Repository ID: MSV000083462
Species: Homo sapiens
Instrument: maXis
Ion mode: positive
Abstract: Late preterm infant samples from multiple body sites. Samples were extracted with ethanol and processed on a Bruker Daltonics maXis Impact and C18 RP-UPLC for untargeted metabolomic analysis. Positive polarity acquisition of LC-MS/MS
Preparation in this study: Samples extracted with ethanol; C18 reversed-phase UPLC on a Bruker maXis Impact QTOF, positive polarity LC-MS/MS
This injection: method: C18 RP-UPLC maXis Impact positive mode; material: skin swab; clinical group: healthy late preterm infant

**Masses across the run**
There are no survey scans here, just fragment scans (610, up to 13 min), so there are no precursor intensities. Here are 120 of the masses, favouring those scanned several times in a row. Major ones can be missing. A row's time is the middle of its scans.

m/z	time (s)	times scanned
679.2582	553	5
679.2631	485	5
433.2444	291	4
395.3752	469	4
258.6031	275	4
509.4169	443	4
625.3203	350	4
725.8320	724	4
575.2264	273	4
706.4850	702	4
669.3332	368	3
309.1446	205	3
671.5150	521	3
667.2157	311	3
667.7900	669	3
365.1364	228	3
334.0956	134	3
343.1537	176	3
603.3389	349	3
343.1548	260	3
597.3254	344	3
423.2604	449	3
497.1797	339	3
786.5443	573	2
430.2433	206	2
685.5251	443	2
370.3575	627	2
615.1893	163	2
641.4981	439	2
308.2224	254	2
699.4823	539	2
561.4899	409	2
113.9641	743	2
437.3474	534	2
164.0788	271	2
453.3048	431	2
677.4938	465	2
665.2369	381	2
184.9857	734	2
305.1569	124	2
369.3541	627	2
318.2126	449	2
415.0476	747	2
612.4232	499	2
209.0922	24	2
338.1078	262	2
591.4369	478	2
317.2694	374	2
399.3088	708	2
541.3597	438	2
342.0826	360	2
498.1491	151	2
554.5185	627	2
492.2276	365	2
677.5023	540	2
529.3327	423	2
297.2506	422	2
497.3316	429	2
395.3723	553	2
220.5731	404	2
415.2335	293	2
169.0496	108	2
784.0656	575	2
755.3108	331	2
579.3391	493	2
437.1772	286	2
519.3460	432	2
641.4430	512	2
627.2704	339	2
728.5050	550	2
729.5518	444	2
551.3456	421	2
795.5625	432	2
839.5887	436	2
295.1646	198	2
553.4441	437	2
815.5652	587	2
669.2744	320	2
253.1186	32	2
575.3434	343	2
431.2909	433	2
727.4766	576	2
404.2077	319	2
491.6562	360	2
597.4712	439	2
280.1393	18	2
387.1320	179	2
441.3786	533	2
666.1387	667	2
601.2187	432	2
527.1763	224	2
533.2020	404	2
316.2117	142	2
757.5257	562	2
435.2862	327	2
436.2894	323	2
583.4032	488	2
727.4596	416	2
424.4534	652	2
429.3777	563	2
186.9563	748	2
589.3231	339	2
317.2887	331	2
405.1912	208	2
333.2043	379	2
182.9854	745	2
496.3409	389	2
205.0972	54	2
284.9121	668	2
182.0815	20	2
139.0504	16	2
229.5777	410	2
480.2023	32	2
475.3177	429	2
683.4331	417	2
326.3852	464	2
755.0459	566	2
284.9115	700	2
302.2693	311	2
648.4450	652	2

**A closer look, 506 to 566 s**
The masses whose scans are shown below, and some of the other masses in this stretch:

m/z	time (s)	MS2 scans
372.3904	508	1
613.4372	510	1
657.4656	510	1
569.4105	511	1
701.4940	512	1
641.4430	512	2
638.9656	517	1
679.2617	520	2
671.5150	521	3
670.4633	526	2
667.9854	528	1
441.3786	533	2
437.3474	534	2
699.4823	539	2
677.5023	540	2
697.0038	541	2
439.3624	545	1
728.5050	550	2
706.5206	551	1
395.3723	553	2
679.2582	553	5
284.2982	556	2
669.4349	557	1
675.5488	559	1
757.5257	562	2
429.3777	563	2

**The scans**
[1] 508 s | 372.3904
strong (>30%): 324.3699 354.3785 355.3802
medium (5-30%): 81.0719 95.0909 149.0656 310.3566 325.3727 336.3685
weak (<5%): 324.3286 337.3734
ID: Mass differences fit H2O to 354.3785, 2 H2O to 336.3685. Low-mass fragments fit 81.0719 C6H9+.

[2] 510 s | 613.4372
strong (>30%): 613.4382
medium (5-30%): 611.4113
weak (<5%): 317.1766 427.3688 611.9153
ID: Ion formula probably C32H62NaO9+. Another ion of the same compound would help confirm this.

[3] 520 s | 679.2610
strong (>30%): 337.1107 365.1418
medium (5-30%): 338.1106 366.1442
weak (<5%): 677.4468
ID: Candidate ion formulas, none certain: C33H43O15+ 0.38.

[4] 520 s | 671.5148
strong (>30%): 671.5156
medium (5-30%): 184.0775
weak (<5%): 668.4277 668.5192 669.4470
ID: Likely formula C37H71N2O6P ([M+H]+, ion C37H72N2O6P+).
Assigned peaks: 671.5156: C37H72N2O6P+ (precursor) | 184.0775: C12H10NO+

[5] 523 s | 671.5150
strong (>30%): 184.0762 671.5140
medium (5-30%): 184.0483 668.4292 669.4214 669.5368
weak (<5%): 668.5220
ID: SM 32:3;O2, C37H71N2O6P, [M+H]+; sphingomyelin by its class-specific fragments. Only the total of carbons and double bonds is known.

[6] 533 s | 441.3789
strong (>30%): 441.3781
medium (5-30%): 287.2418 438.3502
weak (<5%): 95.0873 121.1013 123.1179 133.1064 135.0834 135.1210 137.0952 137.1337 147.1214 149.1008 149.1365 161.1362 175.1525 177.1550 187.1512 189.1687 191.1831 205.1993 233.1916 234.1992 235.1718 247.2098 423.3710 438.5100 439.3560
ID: Ion formula probably C30H49O2+. A better scan would help confirm this.

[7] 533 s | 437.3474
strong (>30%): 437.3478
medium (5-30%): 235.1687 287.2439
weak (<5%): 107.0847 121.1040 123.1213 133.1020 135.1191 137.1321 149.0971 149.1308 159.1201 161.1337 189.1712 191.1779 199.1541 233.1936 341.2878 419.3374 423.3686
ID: Composition C30H45O2+; not identified further. Class: Prenol lipids. A better scan would help confirm this.
Ranked candidates for C30H44O2 [M+H]+: CC1CCC2(C)CCC3(C)C(=CC(=O)C4C5(C)C=CC(=O)C(C)(C)C5CCC43C)C2C1C (in silico), p=0.07 | CC1(C)CCC2(C)CCC3(C)C(=CC(=O)C4C5(C)C=CC(=O)C(C)(C)C5CCC43C)C2C1 (in silico), p=0.07 | none of these, p=0.86
Assigned peaks: 437.3478: C30H45O2+ (precursor) | 419.3374: C30H43O+ loss of H2O | 341.2878: C24H37O+ loss of C6H8O | 235.1687: C15H23O2+ | 233.1936: C16H25O+ | 161.1337: C12H17+ | 149.0971: C10H13O+ | 137.1321: C10H17+ | 135.1191: C10H15+ | 133.1020: C10H13+ | 107.0847: C8H11+

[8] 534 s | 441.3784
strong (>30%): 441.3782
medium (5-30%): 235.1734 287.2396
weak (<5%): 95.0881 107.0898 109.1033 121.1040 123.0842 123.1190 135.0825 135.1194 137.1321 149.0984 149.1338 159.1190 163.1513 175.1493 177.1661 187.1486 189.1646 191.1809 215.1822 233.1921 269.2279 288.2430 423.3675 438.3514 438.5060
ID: Tentatively 11-oxo-alpha-amyrin, CC1CCC2(C)CCC3(C)C(=CC(=O)C4C5(C)CCC(O)C(C)(C)C5CCC43C)C2C1C (C30H48O2, [M+H]+). Class: Prenol lipids.
Ranked candidates for C30H48O2 [M+H]+: 11-oxo-alpha-amyrin, CC1CCC2(C)CCC3(C)C(=CC(=O)C4C5(C)CCC(O)C(C)(C)C5CCC43C)C2C1C, p=0.70 | 11-oxo-beta-amyrin, CC1(C)CCC2(C)CCC3(C)C(=CC(=O)C4C5(C)CCC(O)C(C)(C)C5CCC43C)C2C1, p=0.16 | none of these, p=0.14
Assigned peaks: 441.3782: C30H49O2+ (precursor) | 423.3675: C30H47O+ loss of H2O | 287.2396: C20H31O+ | 269.2279: C20H29+ | 233.1921: C16H25O+ | 215.1822: C16H23+ | 191.1809: C14H23+ | 189.1646: C14H21+ | 187.1486: C14H19+ | 177.1661: C13H21+ | 175.1493: C13H19+ | 159.1190: C12H15+ | 149.1338: C11H17+ | 149.0984: C10H13O+ | 137.1321: C10H17+ | 135.0825: C9H11O+ | 123.1190: C9H15+ | 109.1033: C8H13+

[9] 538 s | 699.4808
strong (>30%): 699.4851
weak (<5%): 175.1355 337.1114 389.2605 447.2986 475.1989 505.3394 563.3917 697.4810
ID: Ion formula probably C38H69NO8P+. The selected precursor is its M+1 isotope peak.

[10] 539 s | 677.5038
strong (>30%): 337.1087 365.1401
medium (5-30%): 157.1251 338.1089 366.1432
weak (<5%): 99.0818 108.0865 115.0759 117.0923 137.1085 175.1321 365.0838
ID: Ion formula probably C37H70N2NaO7+. A better scan would help confirm this.

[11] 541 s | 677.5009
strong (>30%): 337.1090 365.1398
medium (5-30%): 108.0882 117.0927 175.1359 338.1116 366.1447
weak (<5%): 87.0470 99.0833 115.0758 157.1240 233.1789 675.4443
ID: Ion formula probably C37H70N2NaO7+. A better scan would help confirm this.

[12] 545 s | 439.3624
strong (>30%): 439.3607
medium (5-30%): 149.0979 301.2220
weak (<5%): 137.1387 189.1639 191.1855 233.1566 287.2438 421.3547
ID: Composition C30H47O2+; not identified further. A better scan would help confirm this.

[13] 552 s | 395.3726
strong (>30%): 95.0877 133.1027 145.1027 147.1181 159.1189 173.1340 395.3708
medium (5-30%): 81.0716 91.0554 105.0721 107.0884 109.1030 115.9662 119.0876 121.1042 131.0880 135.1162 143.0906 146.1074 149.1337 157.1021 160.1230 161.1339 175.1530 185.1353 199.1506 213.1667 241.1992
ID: Ion formula probably C29H47+. Class: Steroids and steroid derivatives. A better scan would help confirm this.
Ranked candidates: Ikshusterol, CCC(CCC(C)C1CCC2C3C(O)C=C4CC(O)CCC4(C)C3CCC12C)C(C)C as [M+H-2H2O]+, p=0.13 | Stigmast-4-ene-3,6-diol, CCC(CCC(C)C1CCC2C3CC(O)C4=CC(O)CCC4(C)C3CCC12C)C(C)C as [M+H-2H2O]+, p=0.03 | CCC(CCC(C)C1CCC2C3C=CC4=CC=CCC4(C)C3CCC12C)C(C)C as [M+H]+, p=0.03 | none of these, p=0.81
Assigned peaks: 395.3708: C29H47+ (precursor) | 213.1667: C16H21+ | 199.1506: C15H19+ | 185.1353: C14H17+ | 173.1340: C13H17+ | 161.1339: C12H17+ | 159.1189: C12H15+ | 157.1021: C12H13+ | 149.1337: C11H17+ | 147.1181: C11H15+ | 145.1027: C11H13+ | 135.1162: C10H15+ | 133.1027: C10H13+ | 119.0876: C9H11+ | 109.1030: C8H13+ | 105.0721: C8H9+ | 95.0877: C7H11+ | 91.0554: C7H7+ | 81.0716: C6H9+

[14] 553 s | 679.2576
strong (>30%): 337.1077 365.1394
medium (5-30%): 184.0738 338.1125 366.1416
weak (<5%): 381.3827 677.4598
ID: Candidate ion formulas, none certain: C31H44NaO15+ 0.08.

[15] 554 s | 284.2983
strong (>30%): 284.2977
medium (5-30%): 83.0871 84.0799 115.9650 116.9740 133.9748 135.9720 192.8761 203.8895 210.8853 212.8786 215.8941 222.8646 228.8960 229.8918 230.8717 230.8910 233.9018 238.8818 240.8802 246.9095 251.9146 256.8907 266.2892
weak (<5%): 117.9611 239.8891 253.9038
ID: Reads as inorganic or metal-containing ion.

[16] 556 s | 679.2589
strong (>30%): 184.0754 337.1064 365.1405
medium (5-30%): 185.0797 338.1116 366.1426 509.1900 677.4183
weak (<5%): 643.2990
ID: Candidate ion formulas, none certain: C33H43O15+ 0.35; C31H44NaO15+ 0.09.

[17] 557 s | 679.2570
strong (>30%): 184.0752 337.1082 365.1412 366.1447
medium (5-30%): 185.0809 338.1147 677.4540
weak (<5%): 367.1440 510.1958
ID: Candidate ion formulas, none certain: C33H43O15+ 0.27; C31H44NaO15+ 0.08.

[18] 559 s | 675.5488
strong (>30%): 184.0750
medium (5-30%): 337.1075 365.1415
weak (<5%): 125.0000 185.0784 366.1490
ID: Likely formula C37H75N2O6P ([M+H]+, ion C37H76N2O6P+). Class: Sphingolipids.

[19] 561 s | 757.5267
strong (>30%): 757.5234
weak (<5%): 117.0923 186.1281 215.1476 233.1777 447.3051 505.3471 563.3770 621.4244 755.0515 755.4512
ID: Ion formula probably C42H75N2NaO6P+. Another ion of the same compound would help confirm this.

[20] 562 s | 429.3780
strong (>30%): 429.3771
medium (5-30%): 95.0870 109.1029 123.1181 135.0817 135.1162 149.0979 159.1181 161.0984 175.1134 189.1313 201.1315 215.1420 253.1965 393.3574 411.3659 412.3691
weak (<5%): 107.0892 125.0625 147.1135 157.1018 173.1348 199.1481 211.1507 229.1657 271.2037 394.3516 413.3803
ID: [M+H]+ of C29H48O2; a weak lead is CCC(CCC(C)C1CCC2C3C(=O)C=C4CC(O)CCC4(C)C3CCC12C)C(C)C or something close to it. Class: Steroids and steroid derivatives.
Ranked candidates for C29H48O2 [M+H]+: CCC(CCC(C)C1CCC2C3C(=O)C=C4CC(O)CCC4(C)C3CCC12C)C(C)C, p=0.24 | 6alpha-hydroxystigmast-4-en-3-one, CCC(CCC(C)C1CCC2C3CC(O)C4=CC(=O)CCC4(C)C3CCC12C)C(C)C, p=0.10 | CCC(CCC(C)C1CCC2C3C(C=O)=C4CC(O)CCC4(C)C3CCC12C)C(C)C, p=0.05 | none of these, p=0.61
Assigned peaks: 429.3771: C29H49O2+ (precursor) | 411.3659: C29H47O+ loss of H2O | 393.3574: C29H45+ loss of 2 H2O | 271.2037: C19H27O+ | 215.1420: C15H19O+ | 211.1507: C16H19+ | 199.1481: C15H19+ | 175.1134: C12H15O+ | 173.1348: C13H17+ | 161.0984: C11H13O+ | 159.1181: C12H15+ | 157.1018: C12H13+ | 149.0979: C10H13O+ | 135.1162: C10H15+ | 135.0817: C9H11O+ | 123.1181: C9H15+ | 109.1029: C8H13+ | 95.0870: C7H11+

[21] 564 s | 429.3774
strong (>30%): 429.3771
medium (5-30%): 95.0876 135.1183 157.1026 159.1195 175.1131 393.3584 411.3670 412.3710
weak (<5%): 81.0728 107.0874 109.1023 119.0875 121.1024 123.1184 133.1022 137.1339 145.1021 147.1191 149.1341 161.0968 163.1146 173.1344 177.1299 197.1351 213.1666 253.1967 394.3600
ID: [M+H]+ of C29H48O2; a weak lead is CCC(CCC(C)C1CCC2C3C(=O)C=C4CC(O)CCC4(C)C3CCC12C)C(C)C or something close to it. Class: Steroids and steroid derivatives.
Ranked candidates for C29H48O2 [M+H]+: CCC(CCC(C)C1CCC2C3C(=O)C=C4CC(O)CCC4(C)C3CCC12C)C(C)C, p=0.35 | CCC(CCC(C)C1CCC2C3C(C=O)=C4CC(O)CCC4(C)C3CCC12C)C(C)C, p=0.07 | Stigmastane-3,6-dione, CCC(CCC(C)C1CCC2C3CC(=O)C4CC(=O)CCC4(C)C3CCC12C)C(C)C, p=0.05 | none of these, p=0.53
Assigned peaks: 429.3771: C29H49O2+ (precursor) | 411.3670: C29H47O+ loss of H2O | 213.1666: C16H21+ | 197.1351: C15H17+ | 177.1299: C12H17O+ | 175.1131: C12H15O+ | 173.1344: C13H17+ | 161.0968: C11H13O+ | 157.1026: C12H13+ | 149.1341: C11H17+ | 147.1191: C11H15+ | 145.1021: C11H13+ | 137.1339: C10H17+ | 135.1183: C10H15+ | 133.1022: C10H13+ | 123.1184: C9H15+ | 121.1024: C9H13+ | 119.0875: C9H11+ | 109.1023: C8H13+ | 107.0874: C8H11+ | 95.0876: C7H11+

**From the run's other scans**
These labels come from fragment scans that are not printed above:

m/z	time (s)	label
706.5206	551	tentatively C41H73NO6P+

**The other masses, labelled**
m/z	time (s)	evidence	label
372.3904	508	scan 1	not assigned
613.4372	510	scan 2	tentatively C32H62NaO9+
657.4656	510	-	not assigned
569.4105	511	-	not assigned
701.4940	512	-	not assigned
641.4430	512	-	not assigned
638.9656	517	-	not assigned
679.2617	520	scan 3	not assigned
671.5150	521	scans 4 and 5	SM 32:3;O2, C37H71N2O6P [M+H]+
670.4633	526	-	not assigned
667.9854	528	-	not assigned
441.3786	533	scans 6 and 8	tentatively 11-oxo-alpha-amyrin, C30H48O2 [M+H]+
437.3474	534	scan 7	probably C30H45O2+
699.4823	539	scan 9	perhaps an isotope peak of C38H69NO8P+
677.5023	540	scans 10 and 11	tentatively C37H70N2NaO7+
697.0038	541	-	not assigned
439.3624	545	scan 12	probably C30H47O2+
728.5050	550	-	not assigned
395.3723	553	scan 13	tentatively C29H47+
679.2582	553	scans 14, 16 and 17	not assigned
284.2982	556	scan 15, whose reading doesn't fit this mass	not assigned
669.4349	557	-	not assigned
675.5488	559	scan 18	probably C37H75N2O6P [M+H]+
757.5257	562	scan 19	tentatively C42H75N2NaO6P+
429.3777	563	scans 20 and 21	tentatively CCC(CCC(C)C1CCC2C3C(=O)C=C4CC(O)CCC4(C)C3CCC12C)C(C)C or an isomer, C29H48O2 [M+H]+